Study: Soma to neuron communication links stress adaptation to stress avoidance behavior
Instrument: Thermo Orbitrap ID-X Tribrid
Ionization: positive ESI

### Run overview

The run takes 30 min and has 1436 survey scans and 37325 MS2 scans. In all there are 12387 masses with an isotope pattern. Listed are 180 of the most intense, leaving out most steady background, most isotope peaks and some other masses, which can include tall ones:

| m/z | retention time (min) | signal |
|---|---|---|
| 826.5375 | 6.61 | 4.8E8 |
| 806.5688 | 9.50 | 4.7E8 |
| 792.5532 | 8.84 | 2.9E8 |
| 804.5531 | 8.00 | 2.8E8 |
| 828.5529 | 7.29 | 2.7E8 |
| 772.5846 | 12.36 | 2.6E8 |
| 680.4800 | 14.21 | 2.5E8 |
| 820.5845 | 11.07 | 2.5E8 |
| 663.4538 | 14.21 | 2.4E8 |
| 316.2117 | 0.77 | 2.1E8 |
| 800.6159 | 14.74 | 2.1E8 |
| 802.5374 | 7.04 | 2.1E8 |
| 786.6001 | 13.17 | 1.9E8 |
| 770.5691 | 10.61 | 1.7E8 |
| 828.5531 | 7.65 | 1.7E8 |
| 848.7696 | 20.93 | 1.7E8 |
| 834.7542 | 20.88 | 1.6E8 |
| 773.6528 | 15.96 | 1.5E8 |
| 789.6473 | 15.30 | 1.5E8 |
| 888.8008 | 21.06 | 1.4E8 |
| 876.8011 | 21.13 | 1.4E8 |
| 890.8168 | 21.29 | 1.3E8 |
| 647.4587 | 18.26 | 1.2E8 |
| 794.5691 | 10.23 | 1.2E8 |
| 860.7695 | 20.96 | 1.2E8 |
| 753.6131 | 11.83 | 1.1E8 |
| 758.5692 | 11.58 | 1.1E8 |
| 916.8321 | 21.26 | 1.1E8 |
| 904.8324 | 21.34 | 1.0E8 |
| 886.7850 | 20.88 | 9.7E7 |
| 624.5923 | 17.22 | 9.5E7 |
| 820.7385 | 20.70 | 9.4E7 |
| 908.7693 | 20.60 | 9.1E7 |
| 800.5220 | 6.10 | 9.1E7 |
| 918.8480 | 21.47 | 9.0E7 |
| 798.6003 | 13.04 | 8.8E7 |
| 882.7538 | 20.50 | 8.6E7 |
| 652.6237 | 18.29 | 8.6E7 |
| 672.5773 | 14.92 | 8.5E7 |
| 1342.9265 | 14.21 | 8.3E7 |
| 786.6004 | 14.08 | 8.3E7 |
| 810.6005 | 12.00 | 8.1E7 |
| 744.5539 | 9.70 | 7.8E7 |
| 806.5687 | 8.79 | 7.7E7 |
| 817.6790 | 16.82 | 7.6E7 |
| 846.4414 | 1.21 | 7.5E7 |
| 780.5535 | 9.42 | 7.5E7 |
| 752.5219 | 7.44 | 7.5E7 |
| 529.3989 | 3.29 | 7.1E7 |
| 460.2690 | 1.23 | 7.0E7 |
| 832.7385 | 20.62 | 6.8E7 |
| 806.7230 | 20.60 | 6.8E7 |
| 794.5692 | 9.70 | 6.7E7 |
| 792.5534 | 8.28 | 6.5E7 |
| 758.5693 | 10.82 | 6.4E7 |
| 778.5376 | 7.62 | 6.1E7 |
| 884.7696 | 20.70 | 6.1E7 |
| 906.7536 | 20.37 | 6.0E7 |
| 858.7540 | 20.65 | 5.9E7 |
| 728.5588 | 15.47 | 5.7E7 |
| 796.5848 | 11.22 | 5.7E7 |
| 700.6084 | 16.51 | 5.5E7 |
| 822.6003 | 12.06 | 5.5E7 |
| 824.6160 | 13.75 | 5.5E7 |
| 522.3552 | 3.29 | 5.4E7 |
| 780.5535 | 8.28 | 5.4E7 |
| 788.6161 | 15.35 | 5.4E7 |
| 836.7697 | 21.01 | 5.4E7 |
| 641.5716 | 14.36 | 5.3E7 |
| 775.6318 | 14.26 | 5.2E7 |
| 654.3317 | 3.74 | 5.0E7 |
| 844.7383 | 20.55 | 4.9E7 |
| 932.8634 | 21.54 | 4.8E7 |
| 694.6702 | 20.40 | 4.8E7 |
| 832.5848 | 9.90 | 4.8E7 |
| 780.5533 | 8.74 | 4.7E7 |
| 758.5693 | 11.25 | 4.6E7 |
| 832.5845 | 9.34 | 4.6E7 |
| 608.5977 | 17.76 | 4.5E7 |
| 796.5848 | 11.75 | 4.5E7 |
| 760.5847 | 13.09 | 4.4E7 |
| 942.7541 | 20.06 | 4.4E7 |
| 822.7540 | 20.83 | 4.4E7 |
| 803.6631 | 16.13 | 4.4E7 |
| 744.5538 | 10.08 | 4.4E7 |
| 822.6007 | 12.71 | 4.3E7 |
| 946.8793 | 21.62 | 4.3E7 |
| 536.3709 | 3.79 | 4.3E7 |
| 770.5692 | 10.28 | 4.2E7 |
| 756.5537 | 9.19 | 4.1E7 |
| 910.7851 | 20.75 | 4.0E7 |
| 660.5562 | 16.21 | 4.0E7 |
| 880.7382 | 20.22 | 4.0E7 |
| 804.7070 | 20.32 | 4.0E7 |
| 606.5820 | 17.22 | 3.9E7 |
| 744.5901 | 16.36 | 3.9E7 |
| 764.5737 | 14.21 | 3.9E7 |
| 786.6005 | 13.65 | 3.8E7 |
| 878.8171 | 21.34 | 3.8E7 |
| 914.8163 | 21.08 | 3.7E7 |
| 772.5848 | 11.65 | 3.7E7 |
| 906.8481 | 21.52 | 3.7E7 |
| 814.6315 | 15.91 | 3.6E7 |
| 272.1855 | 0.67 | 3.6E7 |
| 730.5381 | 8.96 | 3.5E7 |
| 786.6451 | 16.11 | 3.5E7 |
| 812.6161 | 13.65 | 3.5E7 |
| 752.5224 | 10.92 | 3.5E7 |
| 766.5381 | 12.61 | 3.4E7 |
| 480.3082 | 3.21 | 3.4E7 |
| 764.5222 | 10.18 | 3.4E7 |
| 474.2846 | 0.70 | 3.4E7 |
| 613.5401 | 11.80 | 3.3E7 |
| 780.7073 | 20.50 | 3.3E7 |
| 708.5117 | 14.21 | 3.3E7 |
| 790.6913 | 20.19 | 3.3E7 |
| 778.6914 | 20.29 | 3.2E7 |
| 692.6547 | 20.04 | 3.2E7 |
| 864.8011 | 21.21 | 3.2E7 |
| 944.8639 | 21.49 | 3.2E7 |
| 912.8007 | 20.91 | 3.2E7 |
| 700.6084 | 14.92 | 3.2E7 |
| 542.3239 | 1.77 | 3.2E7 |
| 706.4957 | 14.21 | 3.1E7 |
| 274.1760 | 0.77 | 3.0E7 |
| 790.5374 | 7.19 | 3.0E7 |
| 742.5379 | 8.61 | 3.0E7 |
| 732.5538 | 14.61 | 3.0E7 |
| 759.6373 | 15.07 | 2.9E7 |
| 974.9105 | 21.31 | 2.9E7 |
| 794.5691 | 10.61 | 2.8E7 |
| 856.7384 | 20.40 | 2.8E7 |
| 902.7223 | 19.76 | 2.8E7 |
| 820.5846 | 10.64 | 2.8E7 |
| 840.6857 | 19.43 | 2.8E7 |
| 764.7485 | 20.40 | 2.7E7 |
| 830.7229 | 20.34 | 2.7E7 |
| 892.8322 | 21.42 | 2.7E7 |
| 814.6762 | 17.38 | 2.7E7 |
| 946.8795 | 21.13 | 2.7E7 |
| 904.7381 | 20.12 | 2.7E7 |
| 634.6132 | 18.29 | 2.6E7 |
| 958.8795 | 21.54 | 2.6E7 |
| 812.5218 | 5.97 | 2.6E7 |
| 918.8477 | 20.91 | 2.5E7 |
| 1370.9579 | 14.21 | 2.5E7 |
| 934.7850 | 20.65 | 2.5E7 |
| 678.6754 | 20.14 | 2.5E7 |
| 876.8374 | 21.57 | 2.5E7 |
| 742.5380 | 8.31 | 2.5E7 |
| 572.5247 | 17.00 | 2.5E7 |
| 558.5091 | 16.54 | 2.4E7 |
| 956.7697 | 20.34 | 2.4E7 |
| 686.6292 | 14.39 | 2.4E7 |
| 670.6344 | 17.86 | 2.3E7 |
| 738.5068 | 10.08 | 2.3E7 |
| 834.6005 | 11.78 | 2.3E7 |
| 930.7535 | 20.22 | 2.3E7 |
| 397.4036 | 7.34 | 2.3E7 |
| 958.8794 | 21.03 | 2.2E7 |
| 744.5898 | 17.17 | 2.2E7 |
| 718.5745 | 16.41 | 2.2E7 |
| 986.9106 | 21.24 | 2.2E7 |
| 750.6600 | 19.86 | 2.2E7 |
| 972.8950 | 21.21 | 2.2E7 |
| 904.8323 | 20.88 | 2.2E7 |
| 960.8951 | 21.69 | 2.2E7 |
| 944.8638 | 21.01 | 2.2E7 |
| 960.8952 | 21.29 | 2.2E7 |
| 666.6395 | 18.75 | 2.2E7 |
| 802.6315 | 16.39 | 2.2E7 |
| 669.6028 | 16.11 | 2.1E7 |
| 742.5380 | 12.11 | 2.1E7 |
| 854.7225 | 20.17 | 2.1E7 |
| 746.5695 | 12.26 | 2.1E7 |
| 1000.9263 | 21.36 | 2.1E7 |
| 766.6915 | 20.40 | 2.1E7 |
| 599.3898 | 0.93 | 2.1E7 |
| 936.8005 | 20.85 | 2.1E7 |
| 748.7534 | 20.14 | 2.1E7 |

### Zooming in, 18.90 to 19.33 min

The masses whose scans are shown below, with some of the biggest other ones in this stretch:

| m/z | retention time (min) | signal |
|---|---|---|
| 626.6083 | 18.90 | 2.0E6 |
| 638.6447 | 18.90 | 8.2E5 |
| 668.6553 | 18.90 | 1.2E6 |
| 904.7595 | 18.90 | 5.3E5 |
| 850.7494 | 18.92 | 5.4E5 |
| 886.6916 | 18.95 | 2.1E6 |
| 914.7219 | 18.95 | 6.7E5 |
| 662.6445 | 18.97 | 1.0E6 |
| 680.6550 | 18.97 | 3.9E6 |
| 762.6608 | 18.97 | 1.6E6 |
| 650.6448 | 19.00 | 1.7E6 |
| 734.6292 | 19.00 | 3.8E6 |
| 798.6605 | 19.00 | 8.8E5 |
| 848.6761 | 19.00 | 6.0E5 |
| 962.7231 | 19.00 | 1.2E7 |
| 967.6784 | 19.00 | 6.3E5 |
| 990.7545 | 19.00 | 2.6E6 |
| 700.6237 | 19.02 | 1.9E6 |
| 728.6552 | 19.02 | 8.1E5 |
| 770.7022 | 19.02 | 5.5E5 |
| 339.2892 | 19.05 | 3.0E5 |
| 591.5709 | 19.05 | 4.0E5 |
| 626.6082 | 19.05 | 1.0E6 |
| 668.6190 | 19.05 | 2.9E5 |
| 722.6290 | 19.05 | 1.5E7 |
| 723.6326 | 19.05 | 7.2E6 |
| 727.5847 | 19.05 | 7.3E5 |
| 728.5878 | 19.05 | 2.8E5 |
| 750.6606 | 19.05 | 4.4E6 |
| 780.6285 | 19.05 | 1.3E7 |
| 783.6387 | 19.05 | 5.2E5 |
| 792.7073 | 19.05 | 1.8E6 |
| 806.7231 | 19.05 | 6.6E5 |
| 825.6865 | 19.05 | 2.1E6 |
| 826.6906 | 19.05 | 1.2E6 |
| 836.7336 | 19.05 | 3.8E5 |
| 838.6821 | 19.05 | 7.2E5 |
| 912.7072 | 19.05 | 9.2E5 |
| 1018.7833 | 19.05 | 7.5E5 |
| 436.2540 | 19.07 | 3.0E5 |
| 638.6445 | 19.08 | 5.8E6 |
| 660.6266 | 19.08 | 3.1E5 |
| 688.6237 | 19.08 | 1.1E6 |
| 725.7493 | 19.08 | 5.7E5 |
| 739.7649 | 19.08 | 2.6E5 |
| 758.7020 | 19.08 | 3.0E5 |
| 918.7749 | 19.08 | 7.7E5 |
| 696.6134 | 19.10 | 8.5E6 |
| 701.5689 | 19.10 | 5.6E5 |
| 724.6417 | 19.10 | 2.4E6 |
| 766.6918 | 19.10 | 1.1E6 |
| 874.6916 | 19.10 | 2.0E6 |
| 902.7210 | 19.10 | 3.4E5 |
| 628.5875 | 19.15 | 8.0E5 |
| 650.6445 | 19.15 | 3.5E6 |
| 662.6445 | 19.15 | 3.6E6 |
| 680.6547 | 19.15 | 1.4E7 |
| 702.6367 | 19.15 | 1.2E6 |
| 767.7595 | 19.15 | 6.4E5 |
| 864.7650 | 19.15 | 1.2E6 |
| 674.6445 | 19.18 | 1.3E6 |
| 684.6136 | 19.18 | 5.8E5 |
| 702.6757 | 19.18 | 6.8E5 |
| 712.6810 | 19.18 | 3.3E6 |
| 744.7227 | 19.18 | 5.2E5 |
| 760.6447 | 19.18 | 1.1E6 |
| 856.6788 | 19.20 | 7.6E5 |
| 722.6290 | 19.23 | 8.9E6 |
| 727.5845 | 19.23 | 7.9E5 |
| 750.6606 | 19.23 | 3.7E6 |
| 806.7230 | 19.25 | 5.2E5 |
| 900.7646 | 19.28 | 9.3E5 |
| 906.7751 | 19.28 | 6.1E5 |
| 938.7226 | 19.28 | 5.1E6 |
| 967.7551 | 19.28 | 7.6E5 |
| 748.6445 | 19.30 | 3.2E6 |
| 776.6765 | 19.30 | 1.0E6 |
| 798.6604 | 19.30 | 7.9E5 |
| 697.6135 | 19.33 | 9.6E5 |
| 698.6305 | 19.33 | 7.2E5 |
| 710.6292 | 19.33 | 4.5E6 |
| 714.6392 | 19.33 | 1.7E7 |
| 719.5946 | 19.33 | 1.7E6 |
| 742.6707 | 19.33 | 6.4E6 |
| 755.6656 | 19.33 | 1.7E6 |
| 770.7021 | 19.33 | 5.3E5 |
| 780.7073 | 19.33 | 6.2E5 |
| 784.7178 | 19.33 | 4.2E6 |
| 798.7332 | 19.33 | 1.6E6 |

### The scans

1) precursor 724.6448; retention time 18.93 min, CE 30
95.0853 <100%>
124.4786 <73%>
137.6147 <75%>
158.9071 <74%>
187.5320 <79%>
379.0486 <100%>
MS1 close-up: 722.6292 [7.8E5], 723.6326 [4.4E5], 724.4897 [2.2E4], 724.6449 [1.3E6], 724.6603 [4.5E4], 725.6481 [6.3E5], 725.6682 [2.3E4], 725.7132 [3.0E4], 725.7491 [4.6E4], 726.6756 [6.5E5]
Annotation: Tentative composition C44H86NO6+. A better scan would help confirm this. Much of the strong signal is not assigned to this ion.

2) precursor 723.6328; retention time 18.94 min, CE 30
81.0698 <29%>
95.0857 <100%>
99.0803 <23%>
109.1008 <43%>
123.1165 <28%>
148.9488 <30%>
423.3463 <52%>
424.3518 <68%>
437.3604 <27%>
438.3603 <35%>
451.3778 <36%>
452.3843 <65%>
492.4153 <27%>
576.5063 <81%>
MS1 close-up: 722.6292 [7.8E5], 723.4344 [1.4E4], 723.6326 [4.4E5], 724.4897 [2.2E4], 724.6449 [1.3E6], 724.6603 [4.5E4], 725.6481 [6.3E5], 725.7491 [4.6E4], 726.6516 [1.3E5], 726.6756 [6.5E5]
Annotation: Tentative composition C44H84NO6+.

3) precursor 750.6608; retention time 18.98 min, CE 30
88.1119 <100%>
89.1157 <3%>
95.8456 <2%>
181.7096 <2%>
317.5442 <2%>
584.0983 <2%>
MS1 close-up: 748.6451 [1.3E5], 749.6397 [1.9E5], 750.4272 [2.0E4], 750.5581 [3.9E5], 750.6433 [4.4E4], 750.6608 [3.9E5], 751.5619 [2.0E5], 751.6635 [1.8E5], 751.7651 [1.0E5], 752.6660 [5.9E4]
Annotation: Tentative composition C46H88NO6+. A better scan would help confirm this. The spectrum may be mixed.

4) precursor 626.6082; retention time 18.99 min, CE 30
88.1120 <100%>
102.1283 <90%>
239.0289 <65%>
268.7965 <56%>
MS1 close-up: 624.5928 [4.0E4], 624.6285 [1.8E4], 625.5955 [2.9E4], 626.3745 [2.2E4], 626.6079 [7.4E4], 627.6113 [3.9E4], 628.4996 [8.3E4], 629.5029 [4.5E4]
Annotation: Tentative composition C39H80NO4+.

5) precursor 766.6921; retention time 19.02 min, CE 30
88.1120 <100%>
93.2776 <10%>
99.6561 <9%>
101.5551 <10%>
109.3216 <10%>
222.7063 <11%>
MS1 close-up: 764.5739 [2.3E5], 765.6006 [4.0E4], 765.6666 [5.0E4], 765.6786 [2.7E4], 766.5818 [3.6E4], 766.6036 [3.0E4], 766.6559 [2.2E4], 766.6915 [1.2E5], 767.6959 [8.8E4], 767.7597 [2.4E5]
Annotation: Tentative composition C47H92NO6+. A better scan would help confirm this.

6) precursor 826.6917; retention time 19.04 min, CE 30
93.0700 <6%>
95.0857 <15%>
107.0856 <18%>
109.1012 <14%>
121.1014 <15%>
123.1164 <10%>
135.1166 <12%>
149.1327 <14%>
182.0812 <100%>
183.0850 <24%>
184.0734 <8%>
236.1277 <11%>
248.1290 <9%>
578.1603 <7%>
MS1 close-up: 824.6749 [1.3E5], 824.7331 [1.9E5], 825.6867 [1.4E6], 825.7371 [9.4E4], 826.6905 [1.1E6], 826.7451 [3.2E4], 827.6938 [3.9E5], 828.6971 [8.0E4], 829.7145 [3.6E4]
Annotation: Tentative composition C52H92NO6+. The call may need more than this one scan.
Fragment ions:
  93.0700 C7H9+
  95.0857 C7H11+
  107.0856 C8H11+
  109.1012 C8H13+
  121.1014 C9H13+
  123.1164 C9H15+
  135.1166 C10H15+
  149.1327 C11H17+
  182.0812 C9H12NO3+
  236.1277 C13H18NO3+

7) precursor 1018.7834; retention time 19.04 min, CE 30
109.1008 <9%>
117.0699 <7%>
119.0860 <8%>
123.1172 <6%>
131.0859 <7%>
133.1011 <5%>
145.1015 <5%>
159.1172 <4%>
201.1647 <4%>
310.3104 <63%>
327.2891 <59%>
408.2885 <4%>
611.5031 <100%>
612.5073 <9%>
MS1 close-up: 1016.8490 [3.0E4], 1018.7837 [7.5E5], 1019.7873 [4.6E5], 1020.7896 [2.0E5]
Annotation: Likely formula C60H108NO9P ([M+H]+, ion C60H109NO9P+).
Fragment ions:
  109.1008 C8H13+
  117.0699 C9H9+
  119.0860 C9H11+
  123.1172 C9H15+
  131.0859 C10H11+
  133.1011 C10H13+
  145.1015 C11H13+
  159.1172 C12H15+
  310.3104 C20H40NO+
  327.2891 C20H39O3+
  408.2885 C27H38NO2+
  611.5031 C40H67O4+
Structure candidates for C60H108NO9P [M+H]+, most likely first:
  27% CCC=CCC=CCC=CCC=CCC=CCCCC(=O)OC(COC(=O)CCCCCCCCCCCCCCCC)COP(=O)(O)OCCNC(=O)CCCCCCCCCCCCCCCCC
  22% CCC=CCC=CCC=CCC=CCC=CCCCC(=O)OCC(COP(=O)(O)OCCNC(=O)CCCCCCCCCCCCCCCCC)OC(=O)CCCCCCCCCCCCCCCC
  51% none of these

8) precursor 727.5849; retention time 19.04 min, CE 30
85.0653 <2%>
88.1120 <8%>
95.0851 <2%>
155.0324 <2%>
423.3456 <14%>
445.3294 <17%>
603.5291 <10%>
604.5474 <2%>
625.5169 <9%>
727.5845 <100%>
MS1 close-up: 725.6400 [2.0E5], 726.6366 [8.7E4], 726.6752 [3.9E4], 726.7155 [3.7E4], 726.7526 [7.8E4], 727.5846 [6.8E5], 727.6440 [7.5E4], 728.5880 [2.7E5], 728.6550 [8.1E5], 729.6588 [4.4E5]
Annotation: Tentative composition C44H80NaO6+.
Fragment ions:
  85.0653 C5H9O+
  95.0851 C7H11+
  423.3456 C26H47O4+
  445.3294 C28H45O4+
  727.5845 C44H80NaO6+ precursor

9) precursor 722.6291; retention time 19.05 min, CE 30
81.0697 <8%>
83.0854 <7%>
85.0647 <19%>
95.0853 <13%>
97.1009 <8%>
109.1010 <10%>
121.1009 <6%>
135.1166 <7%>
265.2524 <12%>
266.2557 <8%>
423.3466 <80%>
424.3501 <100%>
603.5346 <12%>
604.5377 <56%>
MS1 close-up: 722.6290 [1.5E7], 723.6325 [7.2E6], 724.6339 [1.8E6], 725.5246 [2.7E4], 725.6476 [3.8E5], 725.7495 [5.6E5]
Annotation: The ion is C44H84NO6+.

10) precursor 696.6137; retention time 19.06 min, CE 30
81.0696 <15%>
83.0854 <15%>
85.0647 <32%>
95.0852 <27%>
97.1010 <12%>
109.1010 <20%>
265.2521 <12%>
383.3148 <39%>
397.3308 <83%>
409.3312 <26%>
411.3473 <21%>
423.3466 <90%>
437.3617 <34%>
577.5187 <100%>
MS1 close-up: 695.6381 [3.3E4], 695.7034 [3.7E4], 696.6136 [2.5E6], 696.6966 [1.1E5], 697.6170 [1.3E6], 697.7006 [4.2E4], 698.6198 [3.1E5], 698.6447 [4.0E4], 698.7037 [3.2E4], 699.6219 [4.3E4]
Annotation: triacylglycerol; TG 39:1; C42H78O6; [M+NH4]+.
Fragment ions:
  81.0696 C6H9+
  83.0854 C6H11+
  85.0647 C5H9O+
  95.0852 C7H11+
  97.1010 C7H13+
  109.1010 C8H13+
  265.2521 C18H33O+
  383.3148 C23H43O4+
  397.3308 C24H45O4+
  409.3312 C25H45O4+
  411.3473 C25H47O4+
  423.3466 C26H47O4+
  437.3617 C27H49O4+
  577.5187 C37H69O4+

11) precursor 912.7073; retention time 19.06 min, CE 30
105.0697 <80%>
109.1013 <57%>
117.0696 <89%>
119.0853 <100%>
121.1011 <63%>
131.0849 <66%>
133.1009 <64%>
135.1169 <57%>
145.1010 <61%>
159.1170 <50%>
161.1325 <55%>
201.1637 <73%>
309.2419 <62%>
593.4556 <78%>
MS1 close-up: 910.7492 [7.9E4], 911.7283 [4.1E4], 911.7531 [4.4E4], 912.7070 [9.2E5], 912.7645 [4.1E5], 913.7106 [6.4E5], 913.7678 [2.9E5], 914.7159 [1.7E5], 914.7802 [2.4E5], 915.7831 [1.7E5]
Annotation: Tentative composition C59H94NO6+.
Fragment ions:
  105.0697 C8H9+
  109.1013 C8H13+
  117.0696 C9H9+
  119.0853 C9H11+
  121.1011 C9H13+
  131.0849 C10H11+
  133.1009 C10H13+
  135.1169 C10H15+
  145.1010 C11H13+
  159.1170 C12H15+
  161.1325 C12H17+
  201.1637 C15H21+
  309.2419 C19H33O3+
  593.4556 C39H61O4+

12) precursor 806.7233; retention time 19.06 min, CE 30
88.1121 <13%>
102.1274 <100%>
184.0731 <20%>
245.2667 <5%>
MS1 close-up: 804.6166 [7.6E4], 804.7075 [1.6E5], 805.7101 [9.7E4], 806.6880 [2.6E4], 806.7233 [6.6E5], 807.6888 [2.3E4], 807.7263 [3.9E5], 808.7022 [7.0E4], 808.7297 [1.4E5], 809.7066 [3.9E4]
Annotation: Tentative composition C50H96NO6+.

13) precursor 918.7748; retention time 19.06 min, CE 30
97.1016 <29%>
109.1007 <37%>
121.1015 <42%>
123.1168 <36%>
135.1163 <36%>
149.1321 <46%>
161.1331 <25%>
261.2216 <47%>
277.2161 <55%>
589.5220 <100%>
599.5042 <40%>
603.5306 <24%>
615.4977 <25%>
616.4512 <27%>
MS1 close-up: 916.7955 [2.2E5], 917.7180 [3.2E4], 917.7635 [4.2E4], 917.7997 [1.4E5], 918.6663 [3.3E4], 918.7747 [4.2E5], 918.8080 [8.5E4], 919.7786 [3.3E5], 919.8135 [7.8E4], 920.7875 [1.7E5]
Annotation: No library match. No confident formula. Small ions: 149.1321 C11H17+, 135.1163 C10H15+, 123.1168 C9H15+, 109.1007 C8H13+.

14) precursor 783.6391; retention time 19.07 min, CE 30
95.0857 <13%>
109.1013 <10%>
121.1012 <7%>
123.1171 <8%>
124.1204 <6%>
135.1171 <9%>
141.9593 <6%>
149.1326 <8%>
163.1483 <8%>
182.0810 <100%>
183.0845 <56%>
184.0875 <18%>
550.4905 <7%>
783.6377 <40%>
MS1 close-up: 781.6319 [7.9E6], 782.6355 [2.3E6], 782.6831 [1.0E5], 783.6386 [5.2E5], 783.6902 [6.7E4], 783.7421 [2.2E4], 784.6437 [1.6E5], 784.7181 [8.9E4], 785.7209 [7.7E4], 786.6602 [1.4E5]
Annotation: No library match. No confident formula. Small ions: 163.1483 C12H19+, 149.1326 C11H17+, 121.1012 C9H13+, 109.1013 C8H13+, 95.0857 C7H11+.

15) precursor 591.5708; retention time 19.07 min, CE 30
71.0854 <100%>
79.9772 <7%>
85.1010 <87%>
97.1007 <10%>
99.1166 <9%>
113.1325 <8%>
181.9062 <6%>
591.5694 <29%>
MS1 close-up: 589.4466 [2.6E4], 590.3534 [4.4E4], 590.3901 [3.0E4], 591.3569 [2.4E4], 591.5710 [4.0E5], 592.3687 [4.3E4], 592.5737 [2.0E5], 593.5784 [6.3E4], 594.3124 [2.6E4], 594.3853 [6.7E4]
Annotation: The ion is best explained as C39H75O3+.
Fragment ions:
  71.0854 C5H11+
  85.1010 C6H13+
  97.1007 C7H13+
  99.1166 C7H15+
  113.1325 C8H17+
  591.5694 C39H75O3+ precursor

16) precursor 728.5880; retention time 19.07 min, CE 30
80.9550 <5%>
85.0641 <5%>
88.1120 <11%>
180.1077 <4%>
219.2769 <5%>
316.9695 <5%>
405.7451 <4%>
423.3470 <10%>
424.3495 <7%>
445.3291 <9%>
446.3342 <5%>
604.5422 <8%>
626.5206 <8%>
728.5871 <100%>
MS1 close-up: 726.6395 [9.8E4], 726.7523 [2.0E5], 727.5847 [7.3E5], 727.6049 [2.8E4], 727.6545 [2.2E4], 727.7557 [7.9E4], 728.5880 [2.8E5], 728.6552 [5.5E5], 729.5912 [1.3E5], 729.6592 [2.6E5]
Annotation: The ion is C44H80NaO6+. What was isolated is the M+1 isotope of that ion. The spectrum may be mixed.

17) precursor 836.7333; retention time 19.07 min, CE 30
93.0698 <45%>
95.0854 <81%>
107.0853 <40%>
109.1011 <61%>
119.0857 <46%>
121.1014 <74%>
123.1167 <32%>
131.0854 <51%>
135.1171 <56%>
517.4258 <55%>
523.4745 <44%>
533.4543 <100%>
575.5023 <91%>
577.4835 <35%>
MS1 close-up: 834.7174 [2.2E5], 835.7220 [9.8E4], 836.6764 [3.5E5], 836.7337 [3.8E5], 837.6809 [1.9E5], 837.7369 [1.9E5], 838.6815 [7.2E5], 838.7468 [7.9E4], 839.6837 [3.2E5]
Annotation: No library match. No confident formula. Small ions: 131.0854 C10H11+, 123.1167 C9H15+, 121.1014 C9H13+, 119.0857 C9H11+, 109.1011 C8H13+, 107.0853 C8H11+, 95.0854 C7H11+, 93.0698 C7H9+.

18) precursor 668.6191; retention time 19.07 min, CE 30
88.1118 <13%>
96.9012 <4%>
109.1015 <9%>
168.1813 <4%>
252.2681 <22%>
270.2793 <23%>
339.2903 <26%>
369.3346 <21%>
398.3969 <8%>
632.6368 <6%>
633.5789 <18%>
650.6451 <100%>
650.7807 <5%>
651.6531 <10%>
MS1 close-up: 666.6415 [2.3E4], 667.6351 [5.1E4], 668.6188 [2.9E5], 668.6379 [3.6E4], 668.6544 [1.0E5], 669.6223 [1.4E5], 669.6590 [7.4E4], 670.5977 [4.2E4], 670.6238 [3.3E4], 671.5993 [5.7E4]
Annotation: The ion is C41H82NO5+.

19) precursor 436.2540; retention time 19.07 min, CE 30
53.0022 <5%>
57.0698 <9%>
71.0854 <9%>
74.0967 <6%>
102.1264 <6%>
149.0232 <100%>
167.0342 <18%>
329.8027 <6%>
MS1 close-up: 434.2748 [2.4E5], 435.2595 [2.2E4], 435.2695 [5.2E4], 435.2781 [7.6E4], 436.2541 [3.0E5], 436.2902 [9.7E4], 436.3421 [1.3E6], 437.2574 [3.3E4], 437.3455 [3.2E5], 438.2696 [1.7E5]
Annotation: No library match. No confident formula. Small ions: 74.0967 C4H12N+, 71.0854 C5H11+, 57.0698 C4H9+. The spectrum may be mixed.

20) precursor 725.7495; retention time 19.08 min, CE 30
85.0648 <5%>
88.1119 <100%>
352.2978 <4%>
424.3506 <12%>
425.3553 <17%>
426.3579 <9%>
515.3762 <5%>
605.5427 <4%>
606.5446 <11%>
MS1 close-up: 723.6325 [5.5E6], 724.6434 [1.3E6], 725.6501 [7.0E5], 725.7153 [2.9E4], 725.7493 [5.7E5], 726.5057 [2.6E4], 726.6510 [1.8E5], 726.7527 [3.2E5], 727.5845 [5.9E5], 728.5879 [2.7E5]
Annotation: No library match. Tentative formulas, best first: C46H97N2O3+ 0.22. Small ions: 88.1119 C5H14N+, 85.0648 C5H9O+. The spectrum may be mixed.

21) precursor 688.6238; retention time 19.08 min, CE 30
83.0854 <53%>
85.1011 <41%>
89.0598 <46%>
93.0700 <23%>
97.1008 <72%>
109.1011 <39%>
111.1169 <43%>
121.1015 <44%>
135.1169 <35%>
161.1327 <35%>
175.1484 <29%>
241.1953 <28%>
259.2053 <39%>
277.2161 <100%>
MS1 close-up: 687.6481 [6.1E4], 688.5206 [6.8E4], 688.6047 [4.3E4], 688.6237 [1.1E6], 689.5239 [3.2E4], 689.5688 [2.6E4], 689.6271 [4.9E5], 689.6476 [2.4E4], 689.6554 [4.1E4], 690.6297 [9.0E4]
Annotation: Likely formula C44H78O4 ([M+NH4]+, ion C44H82NO4+).
Fragment ions:
  83.0854 C6H11+
  85.1011 C6H13+
  93.0700 C7H9+
  97.1008 C7H13+
  109.1011 C8H13+
  111.1169 C8H15+
  121.1015 C9H13+
  135.1169 C10H15+
  161.1327 C12H17+
  175.1484 C13H19+
  241.1953 C18H25+
  259.2053 C18H27O+
  277.2161 C18H29O2+

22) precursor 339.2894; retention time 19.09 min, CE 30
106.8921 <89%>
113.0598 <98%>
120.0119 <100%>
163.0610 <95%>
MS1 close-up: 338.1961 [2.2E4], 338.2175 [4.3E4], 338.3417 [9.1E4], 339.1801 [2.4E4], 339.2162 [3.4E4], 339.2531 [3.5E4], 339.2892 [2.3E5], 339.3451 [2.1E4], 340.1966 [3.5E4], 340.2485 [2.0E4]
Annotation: The ion is C21H39O3+. May be an in-source fragment. Much of the strong signal is not assigned to this ion.

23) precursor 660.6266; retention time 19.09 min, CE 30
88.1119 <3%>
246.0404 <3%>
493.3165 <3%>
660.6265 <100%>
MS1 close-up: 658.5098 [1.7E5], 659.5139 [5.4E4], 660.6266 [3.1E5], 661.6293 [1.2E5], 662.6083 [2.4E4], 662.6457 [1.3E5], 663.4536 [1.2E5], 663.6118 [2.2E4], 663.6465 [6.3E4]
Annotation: The ion is C41H83NNaO3+. Another ion of the same compound would help confirm this.

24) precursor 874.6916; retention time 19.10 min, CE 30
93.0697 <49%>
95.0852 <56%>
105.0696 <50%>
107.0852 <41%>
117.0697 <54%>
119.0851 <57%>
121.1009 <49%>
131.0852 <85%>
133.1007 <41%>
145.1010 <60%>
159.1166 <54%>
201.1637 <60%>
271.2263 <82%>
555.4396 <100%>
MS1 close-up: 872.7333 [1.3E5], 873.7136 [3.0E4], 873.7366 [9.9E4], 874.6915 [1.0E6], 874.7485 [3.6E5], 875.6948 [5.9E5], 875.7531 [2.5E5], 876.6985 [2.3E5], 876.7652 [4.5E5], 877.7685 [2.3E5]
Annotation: Tentative composition C56H92NO6+.
Fragment ions:
  93.0697 C7H9+
  95.0852 C7H11+
  105.0696 C8H9+
  107.0852 C8H11+
  117.0697 C9H9+
  119.0851 C9H11+
  121.1009 C9H13+
  131.0852 C10H11+
  133.1007 C10H13+
  145.1010 C11H13+
  159.1166 C12H15+
  201.1637 C15H21+
  271.2263 C16H31O3+
  555.4396 C36H59O4+

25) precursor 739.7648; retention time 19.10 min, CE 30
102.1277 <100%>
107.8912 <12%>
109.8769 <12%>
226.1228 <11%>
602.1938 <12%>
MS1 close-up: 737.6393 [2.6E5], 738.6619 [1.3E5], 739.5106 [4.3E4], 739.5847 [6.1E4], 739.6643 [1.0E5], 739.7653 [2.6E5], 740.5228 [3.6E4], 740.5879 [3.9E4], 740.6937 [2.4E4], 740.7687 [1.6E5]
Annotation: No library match. Tentative formulas, best first: C47H99N2O3+ 0.29. Small ions: 102.1277 C6H16N+.

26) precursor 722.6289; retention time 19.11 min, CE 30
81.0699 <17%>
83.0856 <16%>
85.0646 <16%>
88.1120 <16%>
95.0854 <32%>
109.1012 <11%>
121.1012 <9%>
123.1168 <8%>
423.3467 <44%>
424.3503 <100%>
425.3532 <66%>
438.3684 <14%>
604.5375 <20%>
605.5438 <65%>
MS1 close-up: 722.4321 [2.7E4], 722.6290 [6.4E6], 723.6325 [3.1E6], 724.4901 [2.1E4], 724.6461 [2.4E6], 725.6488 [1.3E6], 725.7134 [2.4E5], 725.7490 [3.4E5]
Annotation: The ion is C44H84NO6+.

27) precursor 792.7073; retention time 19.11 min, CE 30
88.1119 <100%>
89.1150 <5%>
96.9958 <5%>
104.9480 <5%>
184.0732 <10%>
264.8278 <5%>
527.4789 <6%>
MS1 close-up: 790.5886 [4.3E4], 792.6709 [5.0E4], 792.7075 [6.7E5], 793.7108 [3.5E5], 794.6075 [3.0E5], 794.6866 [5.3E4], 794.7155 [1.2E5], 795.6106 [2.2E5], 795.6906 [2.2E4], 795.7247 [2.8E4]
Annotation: Tentative composition C49H94NO6+.
Fragment ions:
  88.1119 C5H14N+

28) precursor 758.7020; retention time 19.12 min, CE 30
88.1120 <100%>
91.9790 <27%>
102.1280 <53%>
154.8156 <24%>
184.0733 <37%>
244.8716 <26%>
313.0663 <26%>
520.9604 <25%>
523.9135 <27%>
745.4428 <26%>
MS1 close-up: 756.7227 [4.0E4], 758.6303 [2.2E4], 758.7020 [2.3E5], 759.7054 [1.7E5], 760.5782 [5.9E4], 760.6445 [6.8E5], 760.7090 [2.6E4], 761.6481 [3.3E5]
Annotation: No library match. No confident formula. Small ions: 102.1280 C6H16N+, 88.1120 C5H14N+.

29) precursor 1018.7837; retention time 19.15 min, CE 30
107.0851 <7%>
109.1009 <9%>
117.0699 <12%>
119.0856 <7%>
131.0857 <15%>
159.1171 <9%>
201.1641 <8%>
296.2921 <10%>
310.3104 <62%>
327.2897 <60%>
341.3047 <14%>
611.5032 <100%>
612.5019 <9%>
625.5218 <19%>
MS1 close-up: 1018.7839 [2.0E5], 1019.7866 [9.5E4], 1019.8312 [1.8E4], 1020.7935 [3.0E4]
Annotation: Likely formula C60H108NO9P ([M+H]+, ion C60H109NO9P+).
Fragment ions:
  107.0851 C8H11+
  109.1009 C8H13+
  117.0699 C9H9+
  119.0856 C9H11+
  131.0857 C10H11+
  159.1171 C12H15+
  201.1641 C15H21+
  310.3104 C20H40NO+
  327.2897 C20H39O3+
  341.3047 C21H41O3+
  611.5032 C40H67O4+
Structure candidates for C60H108NO9P [M+H]+, most likely first:
  27% CCC=CCC=CCC=CCC=CCC=CCCCC(=O)OC(COC(=O)CCCCCCCCCCCCCCCC)COP(=O)(O)OCCNC(=O)CCCCCCCCCCCCCCCCC
  22% CCC=CCC=CCC=CCC=CCC=CCCCC(=O)OCC(COP(=O)(O)OCCNC(=O)CCCCCCCCCCCCCCCCC)OC(=O)CCCCCCCCCCCCCCCC
  51% none of these

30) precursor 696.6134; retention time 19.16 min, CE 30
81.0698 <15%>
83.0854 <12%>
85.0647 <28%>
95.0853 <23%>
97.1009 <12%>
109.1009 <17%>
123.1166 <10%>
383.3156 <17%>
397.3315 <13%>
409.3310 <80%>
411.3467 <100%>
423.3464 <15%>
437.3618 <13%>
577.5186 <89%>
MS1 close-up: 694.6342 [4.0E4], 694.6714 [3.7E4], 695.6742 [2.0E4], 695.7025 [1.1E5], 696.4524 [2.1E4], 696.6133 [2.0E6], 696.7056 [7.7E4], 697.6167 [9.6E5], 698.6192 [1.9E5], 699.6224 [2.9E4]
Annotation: Lipid: TG 39:1 (C42H78O6, [M+NH4]+).
Fragment ions:
  81.0698 C6H9+
  83.0854 C6H11+
  85.0647 C5H9O+
  95.0853 C7H11+
  97.1009 C7H13+
  109.1009 C8H13+
  123.1166 C9H15+
  383.3156 C23H43O4+
  397.3315 C24H45O4+
  409.3310 C25H45O4+
  411.3467 C25H47O4+
  423.3464 C26H47O4+
  437.3618 C27H49O4+
  577.5186 C37H69O4+

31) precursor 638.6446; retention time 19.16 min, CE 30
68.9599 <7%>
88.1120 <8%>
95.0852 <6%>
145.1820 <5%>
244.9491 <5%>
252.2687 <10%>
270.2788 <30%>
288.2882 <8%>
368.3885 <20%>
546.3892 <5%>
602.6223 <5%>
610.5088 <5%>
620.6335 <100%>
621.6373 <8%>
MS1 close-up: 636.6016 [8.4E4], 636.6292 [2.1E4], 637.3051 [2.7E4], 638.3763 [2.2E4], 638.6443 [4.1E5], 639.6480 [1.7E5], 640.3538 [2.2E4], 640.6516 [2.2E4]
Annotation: Likely formula C41H83NO3 ([M+H]+, ion C41H84NO3+). Class: Sphingolipids.
Fragment ions:
  88.1120 C5H14N+
  95.0852 C7H11+
  252.2687 C17H34N+
  270.2788 C17H36NO+
  288.2882 C17H38NO2+
  368.3885 C24H50NO+
  602.6223 C41H80NO+
  620.6335 C41H82NO2+

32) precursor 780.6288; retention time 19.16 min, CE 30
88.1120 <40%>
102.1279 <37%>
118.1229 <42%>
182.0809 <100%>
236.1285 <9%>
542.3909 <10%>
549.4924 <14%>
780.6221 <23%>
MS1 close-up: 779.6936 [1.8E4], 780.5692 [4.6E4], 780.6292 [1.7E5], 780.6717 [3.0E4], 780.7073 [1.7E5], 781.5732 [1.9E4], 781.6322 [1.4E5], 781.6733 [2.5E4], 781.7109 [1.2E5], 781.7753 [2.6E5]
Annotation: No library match. No confident formula. Small ions: 118.1229 C6H16NO+, 102.1279 C6H16N+, 88.1120 C5H14N+. The spectrum may be mixed.

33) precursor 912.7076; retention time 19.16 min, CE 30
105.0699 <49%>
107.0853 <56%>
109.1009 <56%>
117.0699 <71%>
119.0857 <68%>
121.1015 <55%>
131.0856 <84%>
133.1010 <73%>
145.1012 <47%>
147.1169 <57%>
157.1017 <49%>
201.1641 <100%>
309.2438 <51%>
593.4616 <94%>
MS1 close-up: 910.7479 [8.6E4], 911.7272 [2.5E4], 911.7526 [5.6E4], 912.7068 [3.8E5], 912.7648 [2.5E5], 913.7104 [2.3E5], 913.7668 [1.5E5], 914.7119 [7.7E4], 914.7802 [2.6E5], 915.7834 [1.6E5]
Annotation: The ion is C59H94NO6+.
Fragment ions:
  105.0699 C8H9+
  107.0853 C8H11+
  109.1009 C8H13+
  117.0699 C9H9+
  119.0857 C9H11+
  121.1015 C9H13+
  131.0856 C10H11+
  133.1010 C10H13+
  145.1012 C11H13+
  147.1169 C11H15+
  157.1017 C12H13+
  201.1641 C15H21+
  309.2438 C22H31N+•

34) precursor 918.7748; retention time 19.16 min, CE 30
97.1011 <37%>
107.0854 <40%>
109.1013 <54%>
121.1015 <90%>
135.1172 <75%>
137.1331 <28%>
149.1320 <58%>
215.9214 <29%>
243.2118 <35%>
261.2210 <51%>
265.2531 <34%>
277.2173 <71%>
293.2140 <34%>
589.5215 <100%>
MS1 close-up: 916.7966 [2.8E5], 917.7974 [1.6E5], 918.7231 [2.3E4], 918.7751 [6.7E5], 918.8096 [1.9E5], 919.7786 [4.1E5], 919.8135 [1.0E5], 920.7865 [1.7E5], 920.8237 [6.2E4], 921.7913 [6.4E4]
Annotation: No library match. No confident formula. Small ions: 149.1320 C11H17+, 109.1013 C8H13+, 107.0854 C8H11+, 97.1011 C7H13+.

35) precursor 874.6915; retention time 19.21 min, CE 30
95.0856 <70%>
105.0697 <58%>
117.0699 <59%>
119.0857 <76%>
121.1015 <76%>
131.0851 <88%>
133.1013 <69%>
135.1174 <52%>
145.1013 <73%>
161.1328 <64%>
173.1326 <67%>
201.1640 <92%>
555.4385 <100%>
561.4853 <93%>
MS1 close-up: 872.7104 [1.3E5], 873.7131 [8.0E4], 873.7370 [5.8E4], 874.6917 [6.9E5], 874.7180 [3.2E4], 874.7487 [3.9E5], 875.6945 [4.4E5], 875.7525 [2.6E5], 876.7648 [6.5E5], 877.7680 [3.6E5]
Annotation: The ion is C56H92NO6+.
Fragment ions:
  95.0856 C7H11+
  105.0697 C8H9+
  117.0699 C9H9+
  119.0857 C9H11+
  121.1015 C9H13+
  131.0851 C10H11+
  133.1013 C10H13+
  135.1174 C10H15+
  145.1013 C11H13+
  161.1328 C12H17+
  173.1326 C13H17+
  201.1640 C15H21+
  555.4385 C36H59O4+
  561.4853 C36H65O4+

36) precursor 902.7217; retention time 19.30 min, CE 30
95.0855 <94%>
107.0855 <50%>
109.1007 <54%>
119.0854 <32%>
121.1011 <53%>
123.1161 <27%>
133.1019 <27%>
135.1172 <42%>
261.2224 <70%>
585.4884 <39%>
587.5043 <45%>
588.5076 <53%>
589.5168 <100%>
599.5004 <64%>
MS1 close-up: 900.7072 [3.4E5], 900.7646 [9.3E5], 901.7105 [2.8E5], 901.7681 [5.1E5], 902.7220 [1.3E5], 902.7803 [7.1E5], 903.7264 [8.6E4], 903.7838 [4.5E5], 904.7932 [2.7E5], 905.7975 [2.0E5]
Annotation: Tentative composition C58H96NO6+. A better scan would help confirm this. The spectrum may be mixed.
Fragment ions:
  95.0855 C7H11+
  107.0855 C8H11+
  109.1007 C8H13+
  119.0854 C9H11+
  121.1011 C9H13+
  123.1161 C9H15+
  133.1019 C10H13+
  135.1172 C10H15+
  585.4884 C41H63NO+•
  587.5043 C41H65NO+•
  589.5168 C38H69O4+

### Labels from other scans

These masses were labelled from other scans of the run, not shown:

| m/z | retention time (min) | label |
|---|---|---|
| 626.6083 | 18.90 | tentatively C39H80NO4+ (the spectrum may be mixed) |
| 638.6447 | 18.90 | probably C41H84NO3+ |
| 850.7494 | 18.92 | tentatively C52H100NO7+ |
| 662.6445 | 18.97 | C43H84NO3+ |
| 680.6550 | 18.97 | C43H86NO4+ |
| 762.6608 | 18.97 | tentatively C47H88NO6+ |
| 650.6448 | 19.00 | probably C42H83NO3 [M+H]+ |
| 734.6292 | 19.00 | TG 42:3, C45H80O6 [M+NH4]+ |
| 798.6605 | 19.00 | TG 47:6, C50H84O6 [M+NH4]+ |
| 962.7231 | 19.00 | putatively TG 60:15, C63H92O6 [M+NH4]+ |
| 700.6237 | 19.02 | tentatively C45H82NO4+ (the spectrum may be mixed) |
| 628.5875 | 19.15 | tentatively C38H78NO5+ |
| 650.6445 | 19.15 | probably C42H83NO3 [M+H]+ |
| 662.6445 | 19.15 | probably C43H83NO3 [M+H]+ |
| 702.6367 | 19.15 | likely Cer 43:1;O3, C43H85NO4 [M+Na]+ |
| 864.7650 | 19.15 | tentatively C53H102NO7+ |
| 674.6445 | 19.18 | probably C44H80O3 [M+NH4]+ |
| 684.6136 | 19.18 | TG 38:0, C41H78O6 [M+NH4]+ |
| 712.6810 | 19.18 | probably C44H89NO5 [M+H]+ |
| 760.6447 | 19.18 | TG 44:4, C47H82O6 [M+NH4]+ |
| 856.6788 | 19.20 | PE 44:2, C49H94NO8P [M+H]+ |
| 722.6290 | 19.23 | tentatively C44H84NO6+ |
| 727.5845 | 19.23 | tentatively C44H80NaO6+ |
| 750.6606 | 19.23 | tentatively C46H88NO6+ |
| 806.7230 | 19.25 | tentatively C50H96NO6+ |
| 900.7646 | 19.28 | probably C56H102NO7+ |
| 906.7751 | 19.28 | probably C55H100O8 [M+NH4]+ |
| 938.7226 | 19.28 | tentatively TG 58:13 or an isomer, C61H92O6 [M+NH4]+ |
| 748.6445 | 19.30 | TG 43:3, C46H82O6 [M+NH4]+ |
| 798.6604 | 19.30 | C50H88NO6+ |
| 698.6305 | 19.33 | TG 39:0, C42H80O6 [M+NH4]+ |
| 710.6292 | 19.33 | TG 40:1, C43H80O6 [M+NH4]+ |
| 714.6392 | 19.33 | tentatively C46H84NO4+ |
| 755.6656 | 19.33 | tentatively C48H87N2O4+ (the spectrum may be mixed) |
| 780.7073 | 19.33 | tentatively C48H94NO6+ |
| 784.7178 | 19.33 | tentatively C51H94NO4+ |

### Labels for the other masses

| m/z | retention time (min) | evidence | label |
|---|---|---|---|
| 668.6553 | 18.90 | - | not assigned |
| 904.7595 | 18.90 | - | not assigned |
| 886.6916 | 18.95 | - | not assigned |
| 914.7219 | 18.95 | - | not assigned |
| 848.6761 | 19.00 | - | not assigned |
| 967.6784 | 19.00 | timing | probably [M+Na]+ of the molecule that gives 962.7231 (putatively TG 60:15) |
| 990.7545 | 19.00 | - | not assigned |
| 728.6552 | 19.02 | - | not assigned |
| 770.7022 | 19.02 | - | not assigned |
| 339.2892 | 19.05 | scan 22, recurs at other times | probably C21H39O3+ (the spectrum may be mixed) (perhaps background, or a peak's tail) |
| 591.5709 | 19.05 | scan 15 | C39H75O3+ |
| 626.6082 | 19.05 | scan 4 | tentatively C39H80NO4+ |
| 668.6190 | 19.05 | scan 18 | probably C41H82NO5+ |
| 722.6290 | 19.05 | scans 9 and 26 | probably C44H84NO6+ |
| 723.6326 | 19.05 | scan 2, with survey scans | probably an isotope peak of 722.6290 |
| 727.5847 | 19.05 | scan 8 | tentatively C44H80NaO6+ |
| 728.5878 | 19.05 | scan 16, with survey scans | probably an isotope peak of 727.5847 |
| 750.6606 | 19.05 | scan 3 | tentatively C46H88NO6+ (the spectrum may be mixed) |
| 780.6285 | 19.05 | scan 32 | not assigned |
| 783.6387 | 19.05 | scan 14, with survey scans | probably an isotope peak of 780.6285 |
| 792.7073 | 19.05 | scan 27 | tentatively C49H94NO6+ |
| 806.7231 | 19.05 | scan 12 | tentatively C50H96NO6+ |
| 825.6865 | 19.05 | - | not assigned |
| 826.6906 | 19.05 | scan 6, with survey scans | probably an isotope peak of 825.6865, and not the ion that its scan alone suggests |
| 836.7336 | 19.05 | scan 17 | not assigned |
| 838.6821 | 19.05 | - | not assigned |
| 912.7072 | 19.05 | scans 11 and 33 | tentatively C59H94NO6+ |
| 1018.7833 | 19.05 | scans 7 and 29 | probably C60H108NO9P [M+H]+ |
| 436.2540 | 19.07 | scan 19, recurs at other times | not assigned (perhaps background, or a peak's tail) |
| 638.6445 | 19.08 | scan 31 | probably C41H83NO3 [M+H]+ |
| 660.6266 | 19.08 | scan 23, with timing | probably [M+Na]+ of the molecule that gives 638.6445 (C41H83NO3) |
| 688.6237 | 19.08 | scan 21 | probably C44H78O4 [M+NH4]+ |
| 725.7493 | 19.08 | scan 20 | not assigned |
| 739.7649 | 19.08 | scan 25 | not assigned |
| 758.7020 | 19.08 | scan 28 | not assigned |
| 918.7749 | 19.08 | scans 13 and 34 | not assigned |
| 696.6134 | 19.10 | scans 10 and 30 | TG 39:1, C42H78O6 [M+NH4]+ |
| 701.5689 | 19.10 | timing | probably [M+Na]+ of the molecule that gives 696.6134 (TG 39:1) |
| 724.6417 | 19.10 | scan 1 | tentatively C44H86NO6+ (the spectrum may be mixed) |
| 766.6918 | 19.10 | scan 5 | tentatively C47H92NO6+ |
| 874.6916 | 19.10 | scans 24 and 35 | tentatively C56H92NO6+ |
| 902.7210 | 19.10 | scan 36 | tentatively C58H96NO6+ (the spectrum may be mixed) |
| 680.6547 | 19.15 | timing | probably [M+H]+ of the molecule that gives 702.6367 (likely Cer 43:1;O3) |
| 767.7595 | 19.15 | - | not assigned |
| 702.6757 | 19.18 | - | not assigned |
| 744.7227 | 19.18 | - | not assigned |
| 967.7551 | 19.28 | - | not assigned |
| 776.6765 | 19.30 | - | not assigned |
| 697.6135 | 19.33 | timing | probably [M+H]+ of the molecule that gives 714.6392 (tentatively C46H80O4) |
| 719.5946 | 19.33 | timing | probably [M+Na]+ of the molecule that gives 714.6392 (tentatively C46H80O4) |
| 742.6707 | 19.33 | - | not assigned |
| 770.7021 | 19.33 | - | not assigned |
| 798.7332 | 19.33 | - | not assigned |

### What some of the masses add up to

- At 19.00 min, 2 masses probably come from one molecule, putatively TG 60:15 (C63H92O6): 962.7231 [M+NH4]+ and 967.6784 [M+Na]+.
- At 19.08 min, 2 masses probably come from one molecule, C41H83NO3: 638.6445 [M+H]+ and 660.6266 [M+Na]+.
- At 19.10 min, 2 masses probably come from one molecule, TG 39:1 (C42H78O6): 696.6134 [M+NH4]+ and 701.5689 [M+Na]+.
- At 19.15 min, 2 masses probably come from one molecule, likely Cer 43:1;O3 (C43H85NO4): 702.6367 [M+Na]+ and 680.6547 [M+H]+.
- At 19.33 min, 3 masses probably come from one molecule, C46H80O4: 714.6392 [M+NH4]+, 697.6135 [M+H]+ and 719.5946 [M+Na]+.